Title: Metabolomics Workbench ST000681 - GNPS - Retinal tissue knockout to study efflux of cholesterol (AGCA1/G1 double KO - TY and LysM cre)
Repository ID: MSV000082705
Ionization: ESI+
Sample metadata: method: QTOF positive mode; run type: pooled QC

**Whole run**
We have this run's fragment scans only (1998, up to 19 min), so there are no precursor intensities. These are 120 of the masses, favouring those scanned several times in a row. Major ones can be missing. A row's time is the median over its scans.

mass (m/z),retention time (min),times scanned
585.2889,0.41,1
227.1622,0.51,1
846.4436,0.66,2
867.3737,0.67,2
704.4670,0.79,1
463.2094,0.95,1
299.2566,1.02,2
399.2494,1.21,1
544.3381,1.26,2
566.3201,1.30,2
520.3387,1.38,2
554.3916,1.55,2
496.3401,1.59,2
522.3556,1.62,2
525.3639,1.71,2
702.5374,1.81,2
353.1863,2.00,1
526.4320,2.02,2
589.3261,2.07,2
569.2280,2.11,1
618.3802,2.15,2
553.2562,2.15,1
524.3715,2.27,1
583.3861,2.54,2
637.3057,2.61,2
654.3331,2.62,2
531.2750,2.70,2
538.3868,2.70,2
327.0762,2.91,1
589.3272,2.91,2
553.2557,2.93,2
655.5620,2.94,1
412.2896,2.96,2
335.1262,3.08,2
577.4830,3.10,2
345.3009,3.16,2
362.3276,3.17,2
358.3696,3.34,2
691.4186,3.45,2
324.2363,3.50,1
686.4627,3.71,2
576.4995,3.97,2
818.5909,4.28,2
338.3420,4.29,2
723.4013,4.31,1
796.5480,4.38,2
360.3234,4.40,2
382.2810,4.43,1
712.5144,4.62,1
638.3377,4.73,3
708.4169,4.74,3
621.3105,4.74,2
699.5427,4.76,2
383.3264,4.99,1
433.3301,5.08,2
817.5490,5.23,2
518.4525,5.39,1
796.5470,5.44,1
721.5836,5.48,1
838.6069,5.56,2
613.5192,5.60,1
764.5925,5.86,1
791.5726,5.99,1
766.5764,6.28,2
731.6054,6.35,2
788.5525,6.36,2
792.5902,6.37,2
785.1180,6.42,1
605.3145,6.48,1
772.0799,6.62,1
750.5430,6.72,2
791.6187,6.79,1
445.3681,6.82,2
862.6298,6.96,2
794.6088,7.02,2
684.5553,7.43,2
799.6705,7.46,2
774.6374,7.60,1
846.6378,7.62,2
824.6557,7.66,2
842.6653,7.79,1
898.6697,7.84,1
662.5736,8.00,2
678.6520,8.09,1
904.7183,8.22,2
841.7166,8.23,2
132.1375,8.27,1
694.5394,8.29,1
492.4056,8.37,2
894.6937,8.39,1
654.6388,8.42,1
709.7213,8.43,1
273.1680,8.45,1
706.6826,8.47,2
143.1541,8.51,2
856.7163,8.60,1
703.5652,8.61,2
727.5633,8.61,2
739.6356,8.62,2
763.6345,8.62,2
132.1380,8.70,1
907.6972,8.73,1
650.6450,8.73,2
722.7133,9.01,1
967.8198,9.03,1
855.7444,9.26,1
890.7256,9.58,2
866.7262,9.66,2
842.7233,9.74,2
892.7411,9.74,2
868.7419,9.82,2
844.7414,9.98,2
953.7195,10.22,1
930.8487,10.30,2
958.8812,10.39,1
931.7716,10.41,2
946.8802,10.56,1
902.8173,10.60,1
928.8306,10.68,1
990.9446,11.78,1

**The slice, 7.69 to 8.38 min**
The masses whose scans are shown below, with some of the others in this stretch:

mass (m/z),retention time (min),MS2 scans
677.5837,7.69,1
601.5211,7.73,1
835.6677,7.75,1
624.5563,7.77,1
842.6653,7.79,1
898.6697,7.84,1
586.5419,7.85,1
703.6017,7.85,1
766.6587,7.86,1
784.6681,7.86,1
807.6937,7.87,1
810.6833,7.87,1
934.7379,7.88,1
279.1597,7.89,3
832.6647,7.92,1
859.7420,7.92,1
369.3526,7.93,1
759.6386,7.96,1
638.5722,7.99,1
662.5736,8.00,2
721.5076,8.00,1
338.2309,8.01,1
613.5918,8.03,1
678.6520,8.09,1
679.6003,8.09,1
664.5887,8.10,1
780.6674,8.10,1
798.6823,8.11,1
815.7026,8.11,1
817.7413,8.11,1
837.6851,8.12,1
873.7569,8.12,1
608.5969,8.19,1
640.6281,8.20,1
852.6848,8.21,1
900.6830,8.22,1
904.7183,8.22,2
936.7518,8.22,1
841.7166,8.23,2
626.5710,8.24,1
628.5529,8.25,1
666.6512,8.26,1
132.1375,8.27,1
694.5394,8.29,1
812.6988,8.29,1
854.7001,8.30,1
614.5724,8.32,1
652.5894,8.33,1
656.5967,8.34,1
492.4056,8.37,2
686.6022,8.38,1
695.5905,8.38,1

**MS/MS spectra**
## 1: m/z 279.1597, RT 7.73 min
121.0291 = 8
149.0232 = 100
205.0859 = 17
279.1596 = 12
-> C16H23O4+; most likely C16H22O4 as [M+H]+. No structure assigned. (p = 0.92). Likely class: Benzene and substituted derivatives.
Annotated peaks: 121.0291 C7H5O2+; 149.0232 C8H5O3+; 205.0859 C12H13O3+ (C4H10O lost); 279.1596 C16H23O4+ (precursor)

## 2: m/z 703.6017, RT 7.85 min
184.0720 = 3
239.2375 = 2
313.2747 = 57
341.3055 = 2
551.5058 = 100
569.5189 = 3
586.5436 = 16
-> Formula candidates: C41H84O6P+, score 0.62. If right, neutral C41H83O6P, [M+H]+. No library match.

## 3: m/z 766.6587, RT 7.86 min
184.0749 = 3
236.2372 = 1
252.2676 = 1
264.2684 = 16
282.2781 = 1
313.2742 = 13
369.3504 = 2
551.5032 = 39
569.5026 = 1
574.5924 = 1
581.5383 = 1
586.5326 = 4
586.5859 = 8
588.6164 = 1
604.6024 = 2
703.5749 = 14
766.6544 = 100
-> Probably HexCer 40:1;O2, C46H89NO8, as [M+H-H2O]+. (p = 0.75).
Annotated peaks: 184.0749 C12H10NO+; 264.2684 C18H34N+; 313.2742 C19H37O3+; 369.3504 C27H45+; 551.5032 C35H67O4+; 586.5326 C39H70O3+•; 604.6024 C40H78NO2+; 766.6544 C46H88NO7+ (precursor)

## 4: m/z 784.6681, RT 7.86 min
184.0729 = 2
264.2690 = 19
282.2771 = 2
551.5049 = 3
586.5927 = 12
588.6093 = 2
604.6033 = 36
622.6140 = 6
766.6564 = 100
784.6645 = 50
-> Elutes with scan 3, and the two masses fit one molecule, C46H89NO8, as [M+H-H2O]+ there and [M+H]+ here. So this ion is probably C46H90NO8+.
Annotated peaks: 264.2690 C18H34N+; 586.5927 C40H76NO+; 604.6033 C40H78NO2+; 622.6140 C40H80NO3+; 766.6564 C46H88NO7+ (H2O lost); 784.6645 C46H90NO8+ (precursor)

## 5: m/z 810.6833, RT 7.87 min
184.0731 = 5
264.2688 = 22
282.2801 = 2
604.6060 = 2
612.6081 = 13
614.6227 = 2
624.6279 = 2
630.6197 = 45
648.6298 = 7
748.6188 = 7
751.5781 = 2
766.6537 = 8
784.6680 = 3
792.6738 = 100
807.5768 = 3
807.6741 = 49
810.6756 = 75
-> Tentatively the lipid HexCer 42:2;O2 (C48H91NO8, [M+H]+). (p = 0.53).
Annotated peaks: 264.2688 C18H34N+; 612.6081 C42H78NO+; 630.6197 C42H80NO2+; 648.6298 C42H82NO3+; 766.6537 C46H88NO7+ (C2H4O lost); 792.6738 C48H90NO7+ (H2O lost); 810.6756 C48H92NO8+ (precursor)

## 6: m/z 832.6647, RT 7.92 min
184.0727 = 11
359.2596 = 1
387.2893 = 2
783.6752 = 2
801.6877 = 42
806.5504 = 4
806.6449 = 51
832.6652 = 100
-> Comes out with scan 5, and together they fit one molecule, C48H91NO8, as [M+H]+ there and [M+Na]+ here. So this ion is probably C48H91NNaO8+.

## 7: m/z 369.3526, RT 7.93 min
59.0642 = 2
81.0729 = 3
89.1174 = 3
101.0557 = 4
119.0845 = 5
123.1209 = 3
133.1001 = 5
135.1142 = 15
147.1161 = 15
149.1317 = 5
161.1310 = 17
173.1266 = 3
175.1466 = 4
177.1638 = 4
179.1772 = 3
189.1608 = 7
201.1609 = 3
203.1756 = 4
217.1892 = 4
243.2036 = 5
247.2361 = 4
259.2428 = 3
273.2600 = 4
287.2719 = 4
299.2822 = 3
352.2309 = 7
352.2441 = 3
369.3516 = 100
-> Ion formula C27H45+; adduct and structure open.

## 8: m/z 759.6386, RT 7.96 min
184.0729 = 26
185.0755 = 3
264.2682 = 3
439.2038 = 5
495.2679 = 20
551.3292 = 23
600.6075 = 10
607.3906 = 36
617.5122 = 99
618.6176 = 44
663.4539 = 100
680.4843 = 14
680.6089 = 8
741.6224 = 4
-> Best ion formula, uncertain: C43H88N2O6P+.

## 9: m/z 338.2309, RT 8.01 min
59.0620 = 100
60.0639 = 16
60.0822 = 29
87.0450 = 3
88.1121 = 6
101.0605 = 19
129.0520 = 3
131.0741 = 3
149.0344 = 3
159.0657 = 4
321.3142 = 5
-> Low-mass fragments fit 101.0605 C5H9O2+, 88.1121 C5H14N+. No confident formula. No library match.

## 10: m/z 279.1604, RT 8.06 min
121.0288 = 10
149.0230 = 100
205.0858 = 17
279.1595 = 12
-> Tentatively Dibutyl phthalate, CCCCOC(=O)c1ccccc1C(=O)OCCCC or a related isomer (C16H22O4, [M+H]+). (p = 0.52). Likely class: Benzene and substituted derivatives.
Annotated peaks: 121.0288 C7H5O2+; 149.0230 C8H5O3+; 205.0858 C12H13O3+ (C4H10O lost); 279.1595 C16H23O4+ (precursor)

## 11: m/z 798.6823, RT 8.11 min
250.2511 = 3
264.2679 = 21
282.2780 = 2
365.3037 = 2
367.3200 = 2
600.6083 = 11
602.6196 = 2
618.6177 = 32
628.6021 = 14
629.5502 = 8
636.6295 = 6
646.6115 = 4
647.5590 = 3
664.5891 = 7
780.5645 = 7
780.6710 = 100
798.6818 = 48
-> Ion formula C47H92NO8+; adduct and structure open. (p = 1.00). Likely class: Sphingolipids.
Annotated peaks: 264.2679 C18H34N+; 600.6083 C41H78NO+; 618.6177 C41H80NO2+; 636.6295 C41H82NO3+; 664.5891 C41H78NO5+; 780.6710 C47H90NO7+ (H2O lost); 798.6818 C47H92NO8+ (precursor)

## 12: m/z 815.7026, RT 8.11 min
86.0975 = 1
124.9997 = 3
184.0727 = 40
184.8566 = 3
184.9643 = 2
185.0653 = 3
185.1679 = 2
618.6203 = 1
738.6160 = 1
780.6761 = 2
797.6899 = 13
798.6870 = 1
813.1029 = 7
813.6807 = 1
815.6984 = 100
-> Lipid: SM 42:1;O2 (C47H95N2O6P, [M+H]+).
Annotated peaks: 124.9997 C2H6O4P+; 184.0727 C5H15NO4P+; 797.6899 C47H94N2O5P+ (H2O lost); 815.6984 C47H96N2O6P+ (precursor)

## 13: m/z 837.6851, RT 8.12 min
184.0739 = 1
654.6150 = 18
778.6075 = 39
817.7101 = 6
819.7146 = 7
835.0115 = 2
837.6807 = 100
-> Appears at about the same time as scan 12, and together they fit one molecule, C47H95N2O6P, as [M+H]+ there and [M+Na]+ here. Lipid SM 42:1;O2 (C47H95N2O6P, [M+Na]+); chains and positions are not fixed. (p = 0.93).
Annotated peaks: 778.6075 C44H86NNaO6P+ (C3H9N lost); 837.6807 C47H95N2NaO6P+ (precursor)

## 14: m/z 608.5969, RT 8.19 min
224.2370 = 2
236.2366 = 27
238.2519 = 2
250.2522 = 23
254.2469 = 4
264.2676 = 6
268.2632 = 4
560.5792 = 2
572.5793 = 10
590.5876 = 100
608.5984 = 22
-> Ion formula C39H78NO3+; adduct and structure open. (p = 1.00). Likely class: Sphingolipids.
Annotated peaks: 236.2366 C16H30N+; 250.2522 C17H32N+; 264.2676 C18H34N+; 572.5793 C39H74NO+ (2 H2O lost); 590.5876 C39H76NO2+ (H2O lost); 608.5984 C39H78NO3+ (precursor)

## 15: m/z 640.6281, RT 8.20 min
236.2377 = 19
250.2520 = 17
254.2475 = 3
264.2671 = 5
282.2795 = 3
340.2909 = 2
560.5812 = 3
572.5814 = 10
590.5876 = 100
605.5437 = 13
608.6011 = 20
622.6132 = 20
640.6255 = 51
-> Probably Cer 40:0;O3, C40H81NO4, as [M+H]+. This scan alone may not settle the call. (p = 0.77).
Annotated peaks: 236.2377 C16H30N+; 250.2520 C17H32N+; 264.2671 C18H34N+; 590.5876 C39H76NO2+; 608.6011 C39H78NO3+ (CH4O lost); 622.6132 C40H80NO3+ (H2O lost); 640.6255 C40H82NO4+ (precursor)

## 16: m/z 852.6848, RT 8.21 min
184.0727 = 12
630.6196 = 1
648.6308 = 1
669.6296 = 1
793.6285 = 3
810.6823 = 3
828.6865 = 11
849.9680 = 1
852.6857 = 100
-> Level 3: PC O-42:4 | C50H94NO7P | [M+H]+. Sum composition; the individual chains are not resolved.
Annotated peaks: 184.0727 C5H15NO4P+; 630.6196 C42H80NO2+; 648.6308 C42H82NO3+; 793.6285 C47H88NO6P+•; 852.6857 C50H95NO7P+ (precursor)

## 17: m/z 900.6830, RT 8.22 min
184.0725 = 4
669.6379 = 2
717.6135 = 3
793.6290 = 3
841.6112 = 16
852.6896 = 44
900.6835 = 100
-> Best ion formula, uncertain: C52H96NNaO7P+. This ion alone may not settle the call.

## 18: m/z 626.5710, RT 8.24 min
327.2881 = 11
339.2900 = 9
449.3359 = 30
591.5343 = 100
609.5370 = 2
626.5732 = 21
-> C38H76NO5+; most likely C38H72O5 as [M+NH4]+. No structure assigned. (p = 0.97). Likely class: Glycerolipids.
Annotated peaks: 327.2881 C20H39O3+; 339.2900 C21H39O3+; 591.5343 C38H71O4+ (H2O + NH3 lost); 626.5732 C38H76NO5+ (precursor)

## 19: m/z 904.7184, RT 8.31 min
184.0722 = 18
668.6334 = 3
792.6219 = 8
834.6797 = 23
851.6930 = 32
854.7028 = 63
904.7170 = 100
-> Tentatively the lipid PC O-46:6 (C54H98NO7P, [M+H]+). (p = 0.64).
Annotated peaks: 184.0722 C5H15NO4P+; 668.6334 C45H82NO2+; 792.6219 C47H87NO6P+; 834.6797 C51H95O6P+•; 851.6930 C51H96O7P+ (C3H3N lost); 854.7028 C50H97NO7P+ (C4H2 lost); 904.7170 C54H99NO7P+ (precursor)

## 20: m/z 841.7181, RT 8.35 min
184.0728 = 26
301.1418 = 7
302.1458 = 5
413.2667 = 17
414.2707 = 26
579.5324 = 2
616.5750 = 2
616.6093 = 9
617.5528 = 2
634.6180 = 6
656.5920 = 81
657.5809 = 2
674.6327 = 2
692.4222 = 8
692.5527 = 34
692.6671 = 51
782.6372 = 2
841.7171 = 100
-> Best ion formula, uncertain: C49H98N2O6P+.

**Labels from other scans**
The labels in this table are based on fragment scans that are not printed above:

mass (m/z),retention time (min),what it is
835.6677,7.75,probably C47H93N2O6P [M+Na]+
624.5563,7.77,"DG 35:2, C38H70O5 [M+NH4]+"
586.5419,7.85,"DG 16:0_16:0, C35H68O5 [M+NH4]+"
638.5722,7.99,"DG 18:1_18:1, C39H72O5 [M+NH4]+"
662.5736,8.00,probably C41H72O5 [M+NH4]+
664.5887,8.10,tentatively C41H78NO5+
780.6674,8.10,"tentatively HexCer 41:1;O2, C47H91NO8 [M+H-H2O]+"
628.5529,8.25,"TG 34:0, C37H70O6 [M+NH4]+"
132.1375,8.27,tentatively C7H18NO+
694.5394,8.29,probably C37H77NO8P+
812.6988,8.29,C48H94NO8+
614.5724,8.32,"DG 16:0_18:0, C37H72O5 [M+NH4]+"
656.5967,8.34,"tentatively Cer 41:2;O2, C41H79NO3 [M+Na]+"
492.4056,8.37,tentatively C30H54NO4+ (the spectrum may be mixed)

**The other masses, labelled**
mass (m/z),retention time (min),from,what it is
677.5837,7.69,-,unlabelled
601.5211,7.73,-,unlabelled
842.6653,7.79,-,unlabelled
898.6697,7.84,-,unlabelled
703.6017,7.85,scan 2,unlabelled
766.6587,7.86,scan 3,"likely HexCer 40:1;O2, C46H89NO8 [M+H-H2O]+"
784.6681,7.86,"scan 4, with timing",probably [M+H]+ of the molecule that gives 766.6587 (likely HexCer 40:1;O2)
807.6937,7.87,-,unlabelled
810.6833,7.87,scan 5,"tentatively HexCer 42:2;O2, C48H91NO8 [M+H]+"
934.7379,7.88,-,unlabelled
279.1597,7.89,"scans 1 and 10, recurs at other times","tentatively Dibutyl phthalate or an isomer, C16H22O4 [M+H]+, usually a lab contaminant (perhaps background, or a peak's tail)"
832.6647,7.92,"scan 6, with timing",probably [M+Na]+ of the molecule that gives 810.6833 (tentatively HexCer 42:2;O2)
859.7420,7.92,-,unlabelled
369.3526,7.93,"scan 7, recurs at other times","probably C27H45+ (perhaps background, or a peak's tail)"
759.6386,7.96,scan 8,tentatively C43H88N2O6P+
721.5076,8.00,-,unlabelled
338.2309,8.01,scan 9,unlabelled
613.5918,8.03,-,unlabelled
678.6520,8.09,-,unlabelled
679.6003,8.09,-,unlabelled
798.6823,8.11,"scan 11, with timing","C47H92NO8+, though it may just be [M+H-NH3]+ of the molecule that gives 815.7026 (SM 42:1;O2)"
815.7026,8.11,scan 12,"SM 42:1;O2, C47H95N2O6P [M+H]+"
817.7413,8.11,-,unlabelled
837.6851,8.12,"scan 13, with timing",probably [M+Na]+ of the molecule that gives 815.7026 (SM 42:1;O2)
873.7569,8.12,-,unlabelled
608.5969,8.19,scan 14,C39H78NO3+
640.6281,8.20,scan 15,"likely Cer 40:0;O3, C40H81NO4 [M+H]+"
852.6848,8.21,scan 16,"PC O-42:4, C50H94NO7P [M+H]+"
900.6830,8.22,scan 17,tentatively C52H96NNaO7P+
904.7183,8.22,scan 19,"tentatively PC O-46:6, C54H98NO7P [M+H]+"
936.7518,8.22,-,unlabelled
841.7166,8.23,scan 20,tentatively C49H98N2O6P+
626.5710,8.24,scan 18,probably C38H72O5 [M+NH4]+
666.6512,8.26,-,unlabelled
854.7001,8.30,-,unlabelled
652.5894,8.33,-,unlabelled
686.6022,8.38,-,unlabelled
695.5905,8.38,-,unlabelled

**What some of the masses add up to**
- At 7.86 min, 2 masses probably come from one molecule, likely HexCer 40:1;O2 (C46H89NO8): 766.6587 [M+H-H2O]+ and 784.6681 [M+H]+.
- At 7.87 min, 2 masses probably come from one molecule, tentatively HexCer 42:2;O2 (C48H91NO8): 810.6833 [M+H]+ and 832.6647 [M+Na]+.
- At 8.11 min, 2 masses probably come from one molecule, SM 42:1;O2 (C47H95N2O6P): 815.7026 [M+H]+ and 837.6851 [M+Na]+.